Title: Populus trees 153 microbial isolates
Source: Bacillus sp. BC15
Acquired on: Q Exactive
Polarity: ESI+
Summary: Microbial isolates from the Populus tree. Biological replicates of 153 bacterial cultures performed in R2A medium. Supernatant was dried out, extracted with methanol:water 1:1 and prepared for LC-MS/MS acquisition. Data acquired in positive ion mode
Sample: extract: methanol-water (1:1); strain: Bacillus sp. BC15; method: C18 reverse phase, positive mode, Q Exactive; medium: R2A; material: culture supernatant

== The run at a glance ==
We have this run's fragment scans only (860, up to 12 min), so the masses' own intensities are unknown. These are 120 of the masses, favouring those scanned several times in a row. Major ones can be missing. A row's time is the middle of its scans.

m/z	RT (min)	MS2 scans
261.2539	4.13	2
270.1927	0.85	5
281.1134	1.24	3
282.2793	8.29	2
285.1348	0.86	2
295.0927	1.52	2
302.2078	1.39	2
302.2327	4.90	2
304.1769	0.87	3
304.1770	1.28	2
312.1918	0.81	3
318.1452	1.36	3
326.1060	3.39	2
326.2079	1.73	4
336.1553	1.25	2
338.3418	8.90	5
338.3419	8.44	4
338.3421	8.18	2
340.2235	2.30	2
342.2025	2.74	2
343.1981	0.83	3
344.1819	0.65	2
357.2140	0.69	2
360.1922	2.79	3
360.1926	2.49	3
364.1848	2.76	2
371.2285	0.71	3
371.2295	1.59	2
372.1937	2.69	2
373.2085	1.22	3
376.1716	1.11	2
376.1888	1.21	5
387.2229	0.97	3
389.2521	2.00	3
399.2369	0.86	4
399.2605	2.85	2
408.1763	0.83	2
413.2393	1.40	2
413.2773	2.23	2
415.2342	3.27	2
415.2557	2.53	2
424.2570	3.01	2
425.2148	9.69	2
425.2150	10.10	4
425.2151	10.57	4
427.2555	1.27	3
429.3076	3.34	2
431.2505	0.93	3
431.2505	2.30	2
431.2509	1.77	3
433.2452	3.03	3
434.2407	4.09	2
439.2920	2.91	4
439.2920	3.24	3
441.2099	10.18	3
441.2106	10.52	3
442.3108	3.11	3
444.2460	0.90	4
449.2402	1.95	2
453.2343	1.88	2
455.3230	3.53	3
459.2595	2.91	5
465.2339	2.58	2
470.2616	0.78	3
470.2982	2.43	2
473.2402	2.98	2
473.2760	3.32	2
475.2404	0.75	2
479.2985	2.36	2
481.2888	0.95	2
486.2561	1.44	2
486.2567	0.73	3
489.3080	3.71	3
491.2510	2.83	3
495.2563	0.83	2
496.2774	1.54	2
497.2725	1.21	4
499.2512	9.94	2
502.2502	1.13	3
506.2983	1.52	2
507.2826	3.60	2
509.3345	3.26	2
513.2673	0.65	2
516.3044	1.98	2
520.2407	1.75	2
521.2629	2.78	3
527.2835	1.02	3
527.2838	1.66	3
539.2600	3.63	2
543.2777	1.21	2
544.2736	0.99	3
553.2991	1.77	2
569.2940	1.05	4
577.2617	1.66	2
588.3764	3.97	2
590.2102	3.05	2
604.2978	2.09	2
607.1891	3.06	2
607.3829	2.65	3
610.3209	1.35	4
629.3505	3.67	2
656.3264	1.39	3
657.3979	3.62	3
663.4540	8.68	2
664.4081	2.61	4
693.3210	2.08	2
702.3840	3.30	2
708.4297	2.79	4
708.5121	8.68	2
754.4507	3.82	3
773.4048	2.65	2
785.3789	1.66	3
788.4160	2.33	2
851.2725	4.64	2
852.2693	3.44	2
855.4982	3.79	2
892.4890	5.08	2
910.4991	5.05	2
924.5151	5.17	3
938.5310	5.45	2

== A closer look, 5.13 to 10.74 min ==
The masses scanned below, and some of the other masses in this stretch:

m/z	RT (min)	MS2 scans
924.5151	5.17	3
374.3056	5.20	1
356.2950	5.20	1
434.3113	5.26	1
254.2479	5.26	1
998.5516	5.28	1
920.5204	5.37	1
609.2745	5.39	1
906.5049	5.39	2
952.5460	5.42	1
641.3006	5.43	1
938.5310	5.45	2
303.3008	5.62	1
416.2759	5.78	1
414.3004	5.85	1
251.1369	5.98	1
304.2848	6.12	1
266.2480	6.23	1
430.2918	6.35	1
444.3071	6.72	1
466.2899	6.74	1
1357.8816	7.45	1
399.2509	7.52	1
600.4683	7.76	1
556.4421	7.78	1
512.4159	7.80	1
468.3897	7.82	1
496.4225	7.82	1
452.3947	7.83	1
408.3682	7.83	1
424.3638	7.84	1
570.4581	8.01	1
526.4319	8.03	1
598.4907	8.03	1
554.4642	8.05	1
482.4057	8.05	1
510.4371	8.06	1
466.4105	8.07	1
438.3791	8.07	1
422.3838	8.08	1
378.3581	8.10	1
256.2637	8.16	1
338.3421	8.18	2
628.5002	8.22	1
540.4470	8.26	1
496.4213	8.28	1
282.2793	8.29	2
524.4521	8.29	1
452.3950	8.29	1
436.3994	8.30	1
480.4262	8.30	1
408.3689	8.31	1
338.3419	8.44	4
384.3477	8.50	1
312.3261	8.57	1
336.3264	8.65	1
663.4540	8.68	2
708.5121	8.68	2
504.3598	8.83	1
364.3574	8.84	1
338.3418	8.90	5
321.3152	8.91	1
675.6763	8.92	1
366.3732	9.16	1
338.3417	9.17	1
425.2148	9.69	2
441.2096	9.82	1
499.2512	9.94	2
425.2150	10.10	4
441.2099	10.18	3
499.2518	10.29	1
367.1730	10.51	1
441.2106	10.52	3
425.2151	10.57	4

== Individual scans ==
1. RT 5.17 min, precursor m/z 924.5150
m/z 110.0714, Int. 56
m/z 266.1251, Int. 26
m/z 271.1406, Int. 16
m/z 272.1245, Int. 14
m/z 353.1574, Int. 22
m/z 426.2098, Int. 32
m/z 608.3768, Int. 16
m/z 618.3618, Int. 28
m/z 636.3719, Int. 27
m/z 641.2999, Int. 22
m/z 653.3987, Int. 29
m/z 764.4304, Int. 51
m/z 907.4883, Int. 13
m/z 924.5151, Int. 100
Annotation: Precursor loses NH3 to 907.4883. Ion formula probably C41H70N11O13+.

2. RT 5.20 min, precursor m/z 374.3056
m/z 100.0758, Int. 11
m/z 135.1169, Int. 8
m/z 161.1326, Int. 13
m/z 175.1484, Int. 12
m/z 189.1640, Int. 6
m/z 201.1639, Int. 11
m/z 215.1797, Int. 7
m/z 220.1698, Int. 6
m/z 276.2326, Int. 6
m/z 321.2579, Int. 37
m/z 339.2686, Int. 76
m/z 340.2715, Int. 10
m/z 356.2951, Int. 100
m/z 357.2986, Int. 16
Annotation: Assigned product ions: 356.2951 C24H38NO+, 339.2686 C24H35O+. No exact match. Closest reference: Hyodeoxycholic acid, CC(CCC(=O)O)C1CCC2C3CC(O)C4CC(O)CCC4(C)C3CCC12C ([M+H-H2O]+ 375.2894), shifted by -0.9840 (+HN -O). That gives C24H40NO2+. The formula is firmer than the structure.

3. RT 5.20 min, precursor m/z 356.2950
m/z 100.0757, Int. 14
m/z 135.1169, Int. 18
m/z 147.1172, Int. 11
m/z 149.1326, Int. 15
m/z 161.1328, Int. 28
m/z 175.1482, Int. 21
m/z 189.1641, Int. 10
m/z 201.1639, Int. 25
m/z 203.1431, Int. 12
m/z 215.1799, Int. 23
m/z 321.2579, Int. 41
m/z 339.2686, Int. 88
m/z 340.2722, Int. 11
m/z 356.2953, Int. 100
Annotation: Composition C24H38NO+; not identified further. Class: Steroids and steroid derivatives.

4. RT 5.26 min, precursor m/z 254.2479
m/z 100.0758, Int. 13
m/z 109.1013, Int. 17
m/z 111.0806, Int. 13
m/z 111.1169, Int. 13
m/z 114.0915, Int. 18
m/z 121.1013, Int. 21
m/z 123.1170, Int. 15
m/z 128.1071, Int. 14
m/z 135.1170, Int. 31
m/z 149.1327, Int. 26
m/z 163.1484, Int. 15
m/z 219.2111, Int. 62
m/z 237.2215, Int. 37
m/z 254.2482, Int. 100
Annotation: Precursor loses NH3 to 237.2215, H2O + NH3 to 219.2111. Likely formula C16H31NO ([M+H]+, ion C16H32NO+). Class: Fatty Acyls.

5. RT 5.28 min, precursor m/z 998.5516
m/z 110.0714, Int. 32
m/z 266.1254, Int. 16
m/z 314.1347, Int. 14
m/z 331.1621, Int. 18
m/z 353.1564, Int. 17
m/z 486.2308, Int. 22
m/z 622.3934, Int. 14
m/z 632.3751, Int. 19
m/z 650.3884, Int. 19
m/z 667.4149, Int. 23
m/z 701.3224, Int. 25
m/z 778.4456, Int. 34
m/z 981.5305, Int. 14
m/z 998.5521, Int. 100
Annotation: Small ions: 110.0714 C5H8N3+. Possible markers: 110.0714 (histidine immonium). Formula: undetermined. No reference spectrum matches.

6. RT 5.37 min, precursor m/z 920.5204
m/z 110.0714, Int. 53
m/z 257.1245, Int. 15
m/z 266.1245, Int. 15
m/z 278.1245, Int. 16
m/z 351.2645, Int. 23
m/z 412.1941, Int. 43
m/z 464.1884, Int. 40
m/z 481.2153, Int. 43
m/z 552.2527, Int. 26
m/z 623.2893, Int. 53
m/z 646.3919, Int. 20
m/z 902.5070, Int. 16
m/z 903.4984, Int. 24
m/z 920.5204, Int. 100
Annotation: Ion formula probably C42H70N11O12+.
Ranked candidates for C42H69N11O12 [M+H]+:
CC(C)CCCCCCCCCC(=O)NC(C(=O)NCC(=O)NC(C)C(=O)NC1COCC(=O)C(CCC(N)=O)NC(=O)C(CCC(N)=O)NC(=O)C(Cc2ncc[nH]2)NC1=O)C(C)O 0.19
not listed 0.81

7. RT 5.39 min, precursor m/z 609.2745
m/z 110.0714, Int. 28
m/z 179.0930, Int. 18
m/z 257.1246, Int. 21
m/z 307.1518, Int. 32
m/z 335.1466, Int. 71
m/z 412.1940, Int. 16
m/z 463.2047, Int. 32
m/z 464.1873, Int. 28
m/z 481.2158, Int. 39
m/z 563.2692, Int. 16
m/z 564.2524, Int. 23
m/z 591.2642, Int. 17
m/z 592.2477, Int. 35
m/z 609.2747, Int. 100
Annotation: Precursor loses NH3 to 592.2477, H2O to 591.2642, CH3NO to 564.2524, CH2O2 to 563.2692. Small ions: 110.0714 C5H8N3+. Possible markers: 110.0714 (histidine immonium). Ranked ion formulas (unconfirmed): C30H35F2N8O4+, score 0.37; C27H36F3N8O5+, score 0.37; C32H41N4O6S+, score 0.21. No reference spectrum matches.

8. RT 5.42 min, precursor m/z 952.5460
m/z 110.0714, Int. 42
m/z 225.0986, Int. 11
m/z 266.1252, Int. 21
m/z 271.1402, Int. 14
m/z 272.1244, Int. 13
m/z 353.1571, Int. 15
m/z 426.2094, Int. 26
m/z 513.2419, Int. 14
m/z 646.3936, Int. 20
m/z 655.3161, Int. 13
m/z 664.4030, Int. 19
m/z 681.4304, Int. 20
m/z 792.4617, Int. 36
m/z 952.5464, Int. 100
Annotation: Small ions: 110.0714 C5H8N3+. Possible markers: 110.0714 (histidine immonium). Formula: undetermined. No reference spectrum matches.

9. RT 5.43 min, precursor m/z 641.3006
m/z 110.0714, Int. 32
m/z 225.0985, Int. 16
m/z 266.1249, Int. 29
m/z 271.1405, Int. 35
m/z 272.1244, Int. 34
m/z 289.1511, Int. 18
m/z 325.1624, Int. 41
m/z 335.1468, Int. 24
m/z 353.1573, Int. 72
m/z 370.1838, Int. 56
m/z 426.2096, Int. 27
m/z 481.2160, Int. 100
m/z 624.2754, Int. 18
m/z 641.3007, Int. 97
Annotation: Precursor loses NH3 to 624.2754. Small ions: 110.0714 C5H8N3+. Possible markers: 110.0714 (histidine immonium). Ranked ion formulas (unconfirmed): C33H45N4O7S+, score 0.40. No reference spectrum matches.

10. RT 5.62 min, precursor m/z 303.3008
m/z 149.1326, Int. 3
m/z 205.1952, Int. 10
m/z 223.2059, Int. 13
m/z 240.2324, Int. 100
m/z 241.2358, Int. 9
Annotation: Ion formula probably C17H39N2O2+.

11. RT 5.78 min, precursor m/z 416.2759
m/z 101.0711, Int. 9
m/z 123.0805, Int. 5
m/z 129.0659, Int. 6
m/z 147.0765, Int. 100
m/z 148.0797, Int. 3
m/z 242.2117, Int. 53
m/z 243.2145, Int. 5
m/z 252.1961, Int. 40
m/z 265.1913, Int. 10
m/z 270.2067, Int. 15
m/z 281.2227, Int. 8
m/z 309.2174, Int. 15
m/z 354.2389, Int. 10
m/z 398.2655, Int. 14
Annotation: Fragments: 398.2655 C20H36N3O5+, 309.2174 C17H29N2O3+, 270.2067 C15H28NO3+, 252.1961 C15H26NO2+, 242.2117 C14H28NO2+, 147.0765 C5H11N2O3+. Likely formula C20H37N3O6 ([M+H]+, ion C20H38N3O6+). Class: Carboxylic acids and derivatives.

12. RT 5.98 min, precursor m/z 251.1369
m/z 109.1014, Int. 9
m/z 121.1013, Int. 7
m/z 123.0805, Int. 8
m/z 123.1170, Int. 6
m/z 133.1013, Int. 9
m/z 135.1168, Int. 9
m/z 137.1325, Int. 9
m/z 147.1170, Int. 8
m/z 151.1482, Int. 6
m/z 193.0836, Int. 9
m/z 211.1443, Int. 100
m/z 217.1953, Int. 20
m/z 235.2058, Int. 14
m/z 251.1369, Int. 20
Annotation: Small ions: 123.1170 C9H15+, 123.0805 C8H11O+, 121.1013 C9H13+, 109.1014 C8H13+. Formula: undetermined. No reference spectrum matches.

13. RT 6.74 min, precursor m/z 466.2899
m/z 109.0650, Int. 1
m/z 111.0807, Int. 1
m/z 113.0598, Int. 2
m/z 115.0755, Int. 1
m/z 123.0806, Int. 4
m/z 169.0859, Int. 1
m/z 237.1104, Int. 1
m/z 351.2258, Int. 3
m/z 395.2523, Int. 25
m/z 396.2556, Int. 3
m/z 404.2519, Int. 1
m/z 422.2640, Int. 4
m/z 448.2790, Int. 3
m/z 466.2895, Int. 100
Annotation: Precursor loses H2O to 448.2790. Likely formula C22H41N3O6 ([M+Na]+, ion C22H41N3NaO6+). Class: Carboxylic acids and derivatives. Another ion of the same compound would help confirm this.

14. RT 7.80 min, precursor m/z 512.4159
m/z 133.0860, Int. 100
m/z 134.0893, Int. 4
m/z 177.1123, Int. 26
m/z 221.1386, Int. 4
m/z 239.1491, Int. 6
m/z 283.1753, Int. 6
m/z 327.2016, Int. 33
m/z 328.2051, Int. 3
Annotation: Likely formula C26H54O8 ([M+NH4]+, ion C26H58NO8+). Class: Organooxygen compounds.
Ranked candidates for C26H54O8 [M+NH4]+:
Dodecylheptaglycol, CCCCCCCCCCCCOCCOCCOCCOCCOCCOCCOCCO 0.38
CCCCCCCCCCC(C)OCCOCCOCCOCCOCCOCCOCCO (in silico) 0.04
CCCCCCCC(CCCC)OCCOCCOCCOCCOCCOCCOCCO 0.04
not listed 0.54

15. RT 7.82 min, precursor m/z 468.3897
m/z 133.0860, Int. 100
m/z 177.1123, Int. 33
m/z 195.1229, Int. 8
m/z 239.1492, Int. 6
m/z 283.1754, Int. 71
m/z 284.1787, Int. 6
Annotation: Likely formula C24H50O7 ([M+NH4]+, ion C24H54NO7+). Class: Organooxygen compounds.

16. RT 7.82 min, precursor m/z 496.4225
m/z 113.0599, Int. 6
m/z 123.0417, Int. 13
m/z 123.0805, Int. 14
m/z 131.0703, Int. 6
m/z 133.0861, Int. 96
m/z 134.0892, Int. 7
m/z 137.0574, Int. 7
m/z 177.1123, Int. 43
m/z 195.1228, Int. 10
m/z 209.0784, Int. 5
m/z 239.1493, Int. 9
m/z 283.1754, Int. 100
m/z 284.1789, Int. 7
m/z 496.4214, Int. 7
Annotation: Likely formula C26H54O7 ([M+NH4]+, ion C26H58NO7+). Class: Organooxygen compounds.
Ranked candidates for C26H54O7 [M+NH4]+:
3,6,9,12,15,18-Hexaoxadotriacontan-1-ol, CCCCCCCCCCCCCCOCCOCCOCCOCCOCCOCCO 0.43
CCCCCCCCCCCCC(C)OCCOCCOCCOCCOCCOCCO (in silico) 0.07
not listed 0.50

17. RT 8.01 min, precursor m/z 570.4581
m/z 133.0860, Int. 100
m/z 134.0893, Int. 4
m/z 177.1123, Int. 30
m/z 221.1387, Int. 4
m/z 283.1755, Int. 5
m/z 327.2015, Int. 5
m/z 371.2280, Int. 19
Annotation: Likely formula C29H60O9 ([M+NH4]+, ion C29H64NO9+). Class: Organooxygen compounds.
Ranked candidates for C29H60O9 [M+NH4]+:
CCCCCCCCCCCC(C)OCCOCCOCCOCCOCCOCCOCCOCCO 0.27
CCCCCCCCCCCCCOCCOCCOCCOCCOCCOCCOCCOCCO 0.18
not listed 0.55

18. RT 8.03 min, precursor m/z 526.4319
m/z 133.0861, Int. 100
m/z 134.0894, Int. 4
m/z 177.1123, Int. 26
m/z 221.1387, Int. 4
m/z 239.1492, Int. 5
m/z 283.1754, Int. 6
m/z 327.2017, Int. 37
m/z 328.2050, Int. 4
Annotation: Likely formula C27H56O8 ([M+NH4]+, ion C27H60NO8+). Class: Organooxygen compounds.
Ranked candidates for C27H56O8 [M+NH4]+:
CCCCCCCCCCCCCOCCOCCOCCOCCOCCOCCOCCO 0.17
CCCCCCCCCCCC(C)OCCOCCOCCOCCOCCOCCOCCO (in silico) 0.09
not listed 0.74

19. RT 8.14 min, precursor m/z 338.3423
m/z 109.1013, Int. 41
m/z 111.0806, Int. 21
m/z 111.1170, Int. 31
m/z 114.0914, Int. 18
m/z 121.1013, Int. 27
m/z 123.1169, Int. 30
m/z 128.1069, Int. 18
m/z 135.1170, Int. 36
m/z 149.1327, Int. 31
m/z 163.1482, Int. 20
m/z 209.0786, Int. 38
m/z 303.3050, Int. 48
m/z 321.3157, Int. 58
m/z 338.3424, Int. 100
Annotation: [M+H]+ of C22H43NO. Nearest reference: FA 22:1 amide; the fit is partial. Belongs to fatty acid amide.

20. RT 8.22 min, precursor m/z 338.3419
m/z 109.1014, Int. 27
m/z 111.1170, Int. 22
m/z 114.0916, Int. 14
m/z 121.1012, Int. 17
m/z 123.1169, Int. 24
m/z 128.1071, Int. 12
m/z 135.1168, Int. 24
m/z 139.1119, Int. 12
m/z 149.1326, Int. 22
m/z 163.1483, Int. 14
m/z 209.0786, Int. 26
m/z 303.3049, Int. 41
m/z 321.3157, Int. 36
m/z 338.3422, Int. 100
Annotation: Peaks explained: 321.3157 C22H41O+, 303.3049 C22H39+. Level 3: C22H43NO | [M+H]+ | FA 22:1 amide or isomer. Class: fatty acid amide.

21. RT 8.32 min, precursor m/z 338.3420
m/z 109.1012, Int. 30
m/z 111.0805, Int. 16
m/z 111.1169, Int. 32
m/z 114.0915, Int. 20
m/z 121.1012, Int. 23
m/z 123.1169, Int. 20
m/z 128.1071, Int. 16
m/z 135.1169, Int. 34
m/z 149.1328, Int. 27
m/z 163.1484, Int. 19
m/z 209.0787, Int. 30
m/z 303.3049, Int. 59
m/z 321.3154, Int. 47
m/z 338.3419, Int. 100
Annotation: [M+H]+ of C22H43NO. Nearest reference: FA 22:1 amide; the fit is partial. Compound class: fatty acid amide.

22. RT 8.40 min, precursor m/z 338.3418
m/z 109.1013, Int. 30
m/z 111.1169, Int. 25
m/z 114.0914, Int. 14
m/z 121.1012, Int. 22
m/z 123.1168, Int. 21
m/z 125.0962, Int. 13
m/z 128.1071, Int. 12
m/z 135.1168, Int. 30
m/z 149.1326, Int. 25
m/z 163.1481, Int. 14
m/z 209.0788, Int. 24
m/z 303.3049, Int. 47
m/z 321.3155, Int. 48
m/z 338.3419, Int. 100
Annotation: C22H43NO, [M+H]+: FA 22:1 amide or an isomer (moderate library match). Belongs to fatty acid amide.

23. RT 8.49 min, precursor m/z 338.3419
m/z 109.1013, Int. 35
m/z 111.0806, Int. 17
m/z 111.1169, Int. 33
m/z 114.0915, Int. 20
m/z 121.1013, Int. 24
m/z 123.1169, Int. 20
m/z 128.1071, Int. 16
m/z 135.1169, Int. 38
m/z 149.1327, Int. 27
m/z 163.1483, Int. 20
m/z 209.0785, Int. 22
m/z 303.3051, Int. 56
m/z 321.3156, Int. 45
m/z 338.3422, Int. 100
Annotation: [M+H]+ of C22H43NO. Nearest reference: FA 22:1 amide; the fit is partial. (fatty acid amide)

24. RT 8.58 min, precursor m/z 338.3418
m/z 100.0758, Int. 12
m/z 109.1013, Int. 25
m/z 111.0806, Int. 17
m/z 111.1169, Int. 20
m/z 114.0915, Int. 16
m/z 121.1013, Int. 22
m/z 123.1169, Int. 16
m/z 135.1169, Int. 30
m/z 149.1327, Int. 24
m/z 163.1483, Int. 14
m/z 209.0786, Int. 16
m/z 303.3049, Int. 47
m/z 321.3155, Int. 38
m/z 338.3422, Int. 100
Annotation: [M+H]+ of C22H43NO. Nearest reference: FA 22:1 amide; the fit is partial. Belongs to fatty acid amide.

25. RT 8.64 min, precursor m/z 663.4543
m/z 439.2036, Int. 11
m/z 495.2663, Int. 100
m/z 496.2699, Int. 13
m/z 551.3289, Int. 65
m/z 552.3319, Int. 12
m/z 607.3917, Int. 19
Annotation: [M+H]+ of Tris(2,4-di-tert-butylphenyl)phosphate (C42H63O4P); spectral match. CC(C)(C)c1ccc(OP(=O)(Oc2ccc(C(C)(C)C)cc2C(C)(C)C)Oc2ccc(C(C)(C)C)cc2C(C)(C)C)c(C(C)(C)C)c1. Belongs to Organic acids and derivatives / Organic phosphoric acids and derivatives.

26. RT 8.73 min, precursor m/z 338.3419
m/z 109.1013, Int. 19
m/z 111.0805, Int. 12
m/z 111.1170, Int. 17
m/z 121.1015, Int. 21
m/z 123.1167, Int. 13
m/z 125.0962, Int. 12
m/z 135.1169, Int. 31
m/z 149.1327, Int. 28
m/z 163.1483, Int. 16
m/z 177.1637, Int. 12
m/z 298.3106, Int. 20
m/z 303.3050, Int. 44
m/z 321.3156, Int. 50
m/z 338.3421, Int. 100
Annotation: [M+H]+ of C22H43NO. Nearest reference: FA 22:1 amide; the fit is partial. (fatty acid amide)

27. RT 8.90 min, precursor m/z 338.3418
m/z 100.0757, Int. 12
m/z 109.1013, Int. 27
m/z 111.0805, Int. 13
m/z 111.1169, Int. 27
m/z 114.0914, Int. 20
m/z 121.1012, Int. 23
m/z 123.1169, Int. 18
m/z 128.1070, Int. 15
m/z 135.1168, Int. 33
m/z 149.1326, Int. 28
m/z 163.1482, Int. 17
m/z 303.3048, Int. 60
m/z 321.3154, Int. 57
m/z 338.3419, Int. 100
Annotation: [M+H]+ of FA 22:1 amide, C22H43NO; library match, given at the level the spectrum supports. Class: fatty acid amide.

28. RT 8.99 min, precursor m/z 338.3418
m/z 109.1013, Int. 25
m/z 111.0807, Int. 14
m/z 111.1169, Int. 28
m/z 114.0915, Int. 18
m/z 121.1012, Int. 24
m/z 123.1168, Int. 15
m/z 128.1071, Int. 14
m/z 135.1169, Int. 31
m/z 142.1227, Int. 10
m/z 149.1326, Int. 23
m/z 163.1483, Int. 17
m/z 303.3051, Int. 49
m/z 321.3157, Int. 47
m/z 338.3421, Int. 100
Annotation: Assigned product ions: 321.3157 C22H41O+, 303.3051 C22H39+, 135.1169 C10H15+, 121.1012 C9H13+, 111.1169 C8H15+, 109.1013 C8H13+. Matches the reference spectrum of FA 22:1 amide: C22H43NO, ion [M+H]+. (fatty acid amide)

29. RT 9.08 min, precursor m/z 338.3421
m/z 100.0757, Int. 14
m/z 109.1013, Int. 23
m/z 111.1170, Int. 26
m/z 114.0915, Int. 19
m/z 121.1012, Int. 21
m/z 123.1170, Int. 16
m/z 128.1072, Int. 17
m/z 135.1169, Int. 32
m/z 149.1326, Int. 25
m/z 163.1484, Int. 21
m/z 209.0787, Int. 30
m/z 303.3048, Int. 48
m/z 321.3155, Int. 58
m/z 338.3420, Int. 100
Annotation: Tentative: FA 22:1 amide (C22H43NO, [M+H]+). (fatty acid amide)

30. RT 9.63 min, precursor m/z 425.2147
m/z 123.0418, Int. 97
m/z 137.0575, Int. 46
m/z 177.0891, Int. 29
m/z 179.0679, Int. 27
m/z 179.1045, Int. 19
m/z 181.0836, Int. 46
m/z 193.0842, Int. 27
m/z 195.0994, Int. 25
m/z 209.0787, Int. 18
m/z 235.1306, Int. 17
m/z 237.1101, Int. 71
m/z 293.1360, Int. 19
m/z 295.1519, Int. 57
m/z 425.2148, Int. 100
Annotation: Likely formula C20H34O8 ([M+Na]+, ion C20H34NaO8+).

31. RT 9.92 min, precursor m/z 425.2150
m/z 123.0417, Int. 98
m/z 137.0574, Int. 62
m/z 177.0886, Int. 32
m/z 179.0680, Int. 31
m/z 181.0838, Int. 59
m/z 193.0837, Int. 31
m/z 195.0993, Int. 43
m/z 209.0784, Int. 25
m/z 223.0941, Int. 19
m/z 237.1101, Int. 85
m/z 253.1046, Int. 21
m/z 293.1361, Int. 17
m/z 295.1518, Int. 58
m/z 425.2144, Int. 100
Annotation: Fragments: 295.1518 C14H24NaO5+, 237.1101 C11H18NaO4+, 195.0993 C9H16NaO3+, 181.0838 C8H14NaO3+, 137.0574 C6H10NaO2+, 123.0417 C5H8NaO2+. Likely formula C20H34O8 ([M+Na]+, ion C20H34NaO8+).

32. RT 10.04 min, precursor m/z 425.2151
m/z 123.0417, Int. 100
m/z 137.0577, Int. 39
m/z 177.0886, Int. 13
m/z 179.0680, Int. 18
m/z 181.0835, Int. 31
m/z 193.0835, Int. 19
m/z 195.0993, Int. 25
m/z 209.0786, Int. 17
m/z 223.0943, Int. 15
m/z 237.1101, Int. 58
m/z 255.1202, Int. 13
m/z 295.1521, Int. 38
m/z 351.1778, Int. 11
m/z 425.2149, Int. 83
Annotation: Peaks explained: 237.1101 C11H18NaO4+, 137.0577 C6H10NaO2+, 123.0417 C5H8NaO2+. Likely formula C20H34O8 ([M+Na]+, ion C20H34NaO8+).

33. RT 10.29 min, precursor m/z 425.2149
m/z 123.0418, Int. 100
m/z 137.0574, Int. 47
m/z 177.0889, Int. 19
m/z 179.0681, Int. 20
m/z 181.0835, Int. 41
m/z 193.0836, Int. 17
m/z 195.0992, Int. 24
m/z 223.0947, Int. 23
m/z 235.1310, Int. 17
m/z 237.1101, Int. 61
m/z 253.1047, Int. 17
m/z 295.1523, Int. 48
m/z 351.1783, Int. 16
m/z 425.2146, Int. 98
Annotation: Likely formula C20H34O8 ([M+Na]+, ion C20H34NaO8+).

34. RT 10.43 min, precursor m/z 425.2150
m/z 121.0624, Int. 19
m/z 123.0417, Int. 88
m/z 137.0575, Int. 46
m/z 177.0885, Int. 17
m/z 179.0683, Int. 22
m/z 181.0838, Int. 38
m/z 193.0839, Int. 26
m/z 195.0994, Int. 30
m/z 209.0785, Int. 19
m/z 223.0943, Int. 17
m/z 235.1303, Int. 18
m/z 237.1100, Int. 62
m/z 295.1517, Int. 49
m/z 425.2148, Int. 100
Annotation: Assigned ions: 237.1100 C11H18NaO4+, 123.0417 C5H8NaO2+. Likely formula C20H34O8 ([M+Na]+, ion C20H34NaO8+).

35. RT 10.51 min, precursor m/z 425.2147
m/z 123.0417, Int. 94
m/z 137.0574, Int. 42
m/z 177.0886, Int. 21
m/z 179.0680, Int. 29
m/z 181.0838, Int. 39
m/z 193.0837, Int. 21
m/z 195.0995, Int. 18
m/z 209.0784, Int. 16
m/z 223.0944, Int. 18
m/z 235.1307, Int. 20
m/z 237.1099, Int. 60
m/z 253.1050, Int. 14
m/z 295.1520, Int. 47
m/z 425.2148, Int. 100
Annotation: Likely formula C20H34O8 ([M+Na]+, ion C20H34NaO8+).

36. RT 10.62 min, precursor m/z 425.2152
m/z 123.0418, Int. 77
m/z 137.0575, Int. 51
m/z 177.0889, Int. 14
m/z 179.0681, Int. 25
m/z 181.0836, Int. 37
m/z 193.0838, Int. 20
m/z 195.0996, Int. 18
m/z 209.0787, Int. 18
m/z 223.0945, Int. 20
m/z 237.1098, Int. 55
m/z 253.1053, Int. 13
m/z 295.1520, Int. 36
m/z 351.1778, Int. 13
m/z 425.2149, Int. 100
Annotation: Likely formula C20H34O8 ([M+Na]+, ion C20H34NaO8+).

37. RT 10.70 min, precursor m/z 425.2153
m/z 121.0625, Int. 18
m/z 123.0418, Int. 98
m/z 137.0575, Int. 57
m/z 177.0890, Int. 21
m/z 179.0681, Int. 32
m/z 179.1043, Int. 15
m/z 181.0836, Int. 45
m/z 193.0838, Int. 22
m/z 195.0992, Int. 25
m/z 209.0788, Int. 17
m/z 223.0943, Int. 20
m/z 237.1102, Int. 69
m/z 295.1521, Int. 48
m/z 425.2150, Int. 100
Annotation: Likely formula C20H34O8 ([M+Na]+, ion C20H34NaO8+).

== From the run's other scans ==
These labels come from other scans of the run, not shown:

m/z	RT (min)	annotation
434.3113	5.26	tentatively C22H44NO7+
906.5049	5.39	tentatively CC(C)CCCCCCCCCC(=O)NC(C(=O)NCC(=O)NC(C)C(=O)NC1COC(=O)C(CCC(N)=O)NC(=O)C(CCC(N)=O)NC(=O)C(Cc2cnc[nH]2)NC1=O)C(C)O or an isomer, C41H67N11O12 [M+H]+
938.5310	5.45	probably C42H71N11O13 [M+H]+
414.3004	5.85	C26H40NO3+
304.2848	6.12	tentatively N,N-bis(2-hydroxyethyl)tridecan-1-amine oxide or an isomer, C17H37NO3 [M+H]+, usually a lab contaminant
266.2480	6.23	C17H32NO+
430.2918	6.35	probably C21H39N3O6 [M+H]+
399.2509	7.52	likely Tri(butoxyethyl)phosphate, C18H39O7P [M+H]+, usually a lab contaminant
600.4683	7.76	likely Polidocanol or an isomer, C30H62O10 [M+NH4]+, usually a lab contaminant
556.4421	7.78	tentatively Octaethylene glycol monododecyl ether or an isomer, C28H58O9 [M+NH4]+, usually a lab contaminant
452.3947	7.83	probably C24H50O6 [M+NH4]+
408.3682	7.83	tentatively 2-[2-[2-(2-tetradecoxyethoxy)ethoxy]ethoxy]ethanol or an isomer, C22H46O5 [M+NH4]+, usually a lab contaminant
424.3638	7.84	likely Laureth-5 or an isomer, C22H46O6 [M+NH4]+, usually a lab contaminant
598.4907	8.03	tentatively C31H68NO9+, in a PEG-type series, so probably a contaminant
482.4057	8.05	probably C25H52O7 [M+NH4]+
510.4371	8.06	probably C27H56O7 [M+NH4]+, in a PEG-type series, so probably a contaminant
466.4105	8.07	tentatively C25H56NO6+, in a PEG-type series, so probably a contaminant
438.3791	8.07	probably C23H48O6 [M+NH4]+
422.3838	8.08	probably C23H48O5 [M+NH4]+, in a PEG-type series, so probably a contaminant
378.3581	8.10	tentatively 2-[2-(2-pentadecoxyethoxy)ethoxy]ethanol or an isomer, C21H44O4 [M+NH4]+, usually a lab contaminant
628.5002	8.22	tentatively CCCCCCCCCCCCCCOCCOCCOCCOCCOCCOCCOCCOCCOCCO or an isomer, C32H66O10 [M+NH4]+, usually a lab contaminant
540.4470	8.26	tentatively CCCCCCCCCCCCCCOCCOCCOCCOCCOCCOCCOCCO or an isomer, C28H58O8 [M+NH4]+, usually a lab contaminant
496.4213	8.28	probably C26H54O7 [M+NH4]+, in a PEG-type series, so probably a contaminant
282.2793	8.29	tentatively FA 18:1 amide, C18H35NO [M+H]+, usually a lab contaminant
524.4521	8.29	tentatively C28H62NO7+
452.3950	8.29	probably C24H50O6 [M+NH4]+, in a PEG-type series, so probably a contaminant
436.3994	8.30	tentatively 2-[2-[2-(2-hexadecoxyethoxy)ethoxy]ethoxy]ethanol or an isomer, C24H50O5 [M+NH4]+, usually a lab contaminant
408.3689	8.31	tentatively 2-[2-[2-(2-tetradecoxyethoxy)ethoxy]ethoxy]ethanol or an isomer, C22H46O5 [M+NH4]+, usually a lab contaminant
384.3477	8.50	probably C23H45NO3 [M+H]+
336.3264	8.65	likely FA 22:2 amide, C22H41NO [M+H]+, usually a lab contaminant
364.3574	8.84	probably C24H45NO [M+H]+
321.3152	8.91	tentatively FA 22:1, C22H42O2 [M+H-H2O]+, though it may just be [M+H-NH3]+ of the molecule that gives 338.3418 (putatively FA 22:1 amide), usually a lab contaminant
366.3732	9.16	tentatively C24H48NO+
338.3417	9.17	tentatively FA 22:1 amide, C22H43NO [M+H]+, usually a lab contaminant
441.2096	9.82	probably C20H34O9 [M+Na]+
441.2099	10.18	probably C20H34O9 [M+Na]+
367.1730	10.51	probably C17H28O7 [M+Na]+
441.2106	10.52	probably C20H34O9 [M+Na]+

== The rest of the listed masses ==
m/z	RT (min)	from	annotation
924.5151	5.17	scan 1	tentatively C41H70N11O13+
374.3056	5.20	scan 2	C24H40NO2+
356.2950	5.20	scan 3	C24H38NO+
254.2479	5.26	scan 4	probably C16H31NO [M+H]+
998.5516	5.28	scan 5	unlabelled
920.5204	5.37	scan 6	tentatively C42H70N11O12+
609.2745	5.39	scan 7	unlabelled
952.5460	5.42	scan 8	unlabelled
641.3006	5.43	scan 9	unlabelled
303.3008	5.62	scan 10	tentatively C17H39N2O2+
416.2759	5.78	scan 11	probably C20H37N3O6 [M+H]+
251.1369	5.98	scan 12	unlabelled
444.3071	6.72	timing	probably [M+H]+ of the molecule that gives 466.2899 (C22H41N3O6)
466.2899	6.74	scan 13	probably C22H41N3O6 [M+Na]+
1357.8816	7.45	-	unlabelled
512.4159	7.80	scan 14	probably C26H54O8 [M+NH4]+, in a PEG-type series, so probably a contaminant
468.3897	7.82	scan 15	probably C24H50O7 [M+NH4]+, in a PEG-type series, so probably a contaminant
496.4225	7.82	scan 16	probably C26H54O7 [M+NH4]+
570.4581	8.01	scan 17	probably C29H60O9 [M+NH4]+
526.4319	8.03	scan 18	probably C27H56O8 [M+NH4]+
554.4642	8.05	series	probably an ethoxylated polymer, one of a series 44.026 Da apart in neutral mass
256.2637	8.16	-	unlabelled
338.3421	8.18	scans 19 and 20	tentatively FA 22:1 amide or an isomer, C22H43NO [M+H]+, usually a lab contaminant
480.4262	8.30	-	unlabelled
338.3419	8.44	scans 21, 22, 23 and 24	tentatively FA 22:1 amide or an isomer, C22H43NO [M+H]+, usually a lab contaminant
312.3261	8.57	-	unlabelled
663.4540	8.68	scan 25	putatively Tris(2,4-di-tert-butylphenyl)phosphate, C42H63O4P [M+H]+, usually a lab contaminant
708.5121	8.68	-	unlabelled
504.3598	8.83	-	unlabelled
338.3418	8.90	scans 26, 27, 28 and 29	putatively FA 22:1 amide, C22H43NO [M+H]+, usually a lab contaminant
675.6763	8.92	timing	probably [2M+H]+ of the molecule that gives 338.3418 (putatively FA 22:1 amide), usually a lab contaminant
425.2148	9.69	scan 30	probably C20H34O8 [M+Na]+
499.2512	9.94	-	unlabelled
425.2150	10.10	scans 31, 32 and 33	probably C20H34O8 [M+Na]+
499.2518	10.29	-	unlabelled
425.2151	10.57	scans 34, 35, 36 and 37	probably C20H34O8 [M+Na]+

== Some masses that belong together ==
- At 6.74 min, 2 masses probably come from one molecule, C22H41N3O6: 466.2899 [M+Na]+ and 444.3071 [M+H]+.
- At 8.90 min, 2 masses probably come from one molecule, putatively FA 22:1 amide (C22H43NO), usually a lab contaminant: 338.3418 [M+H]+ and 675.6763 [2M+H]+.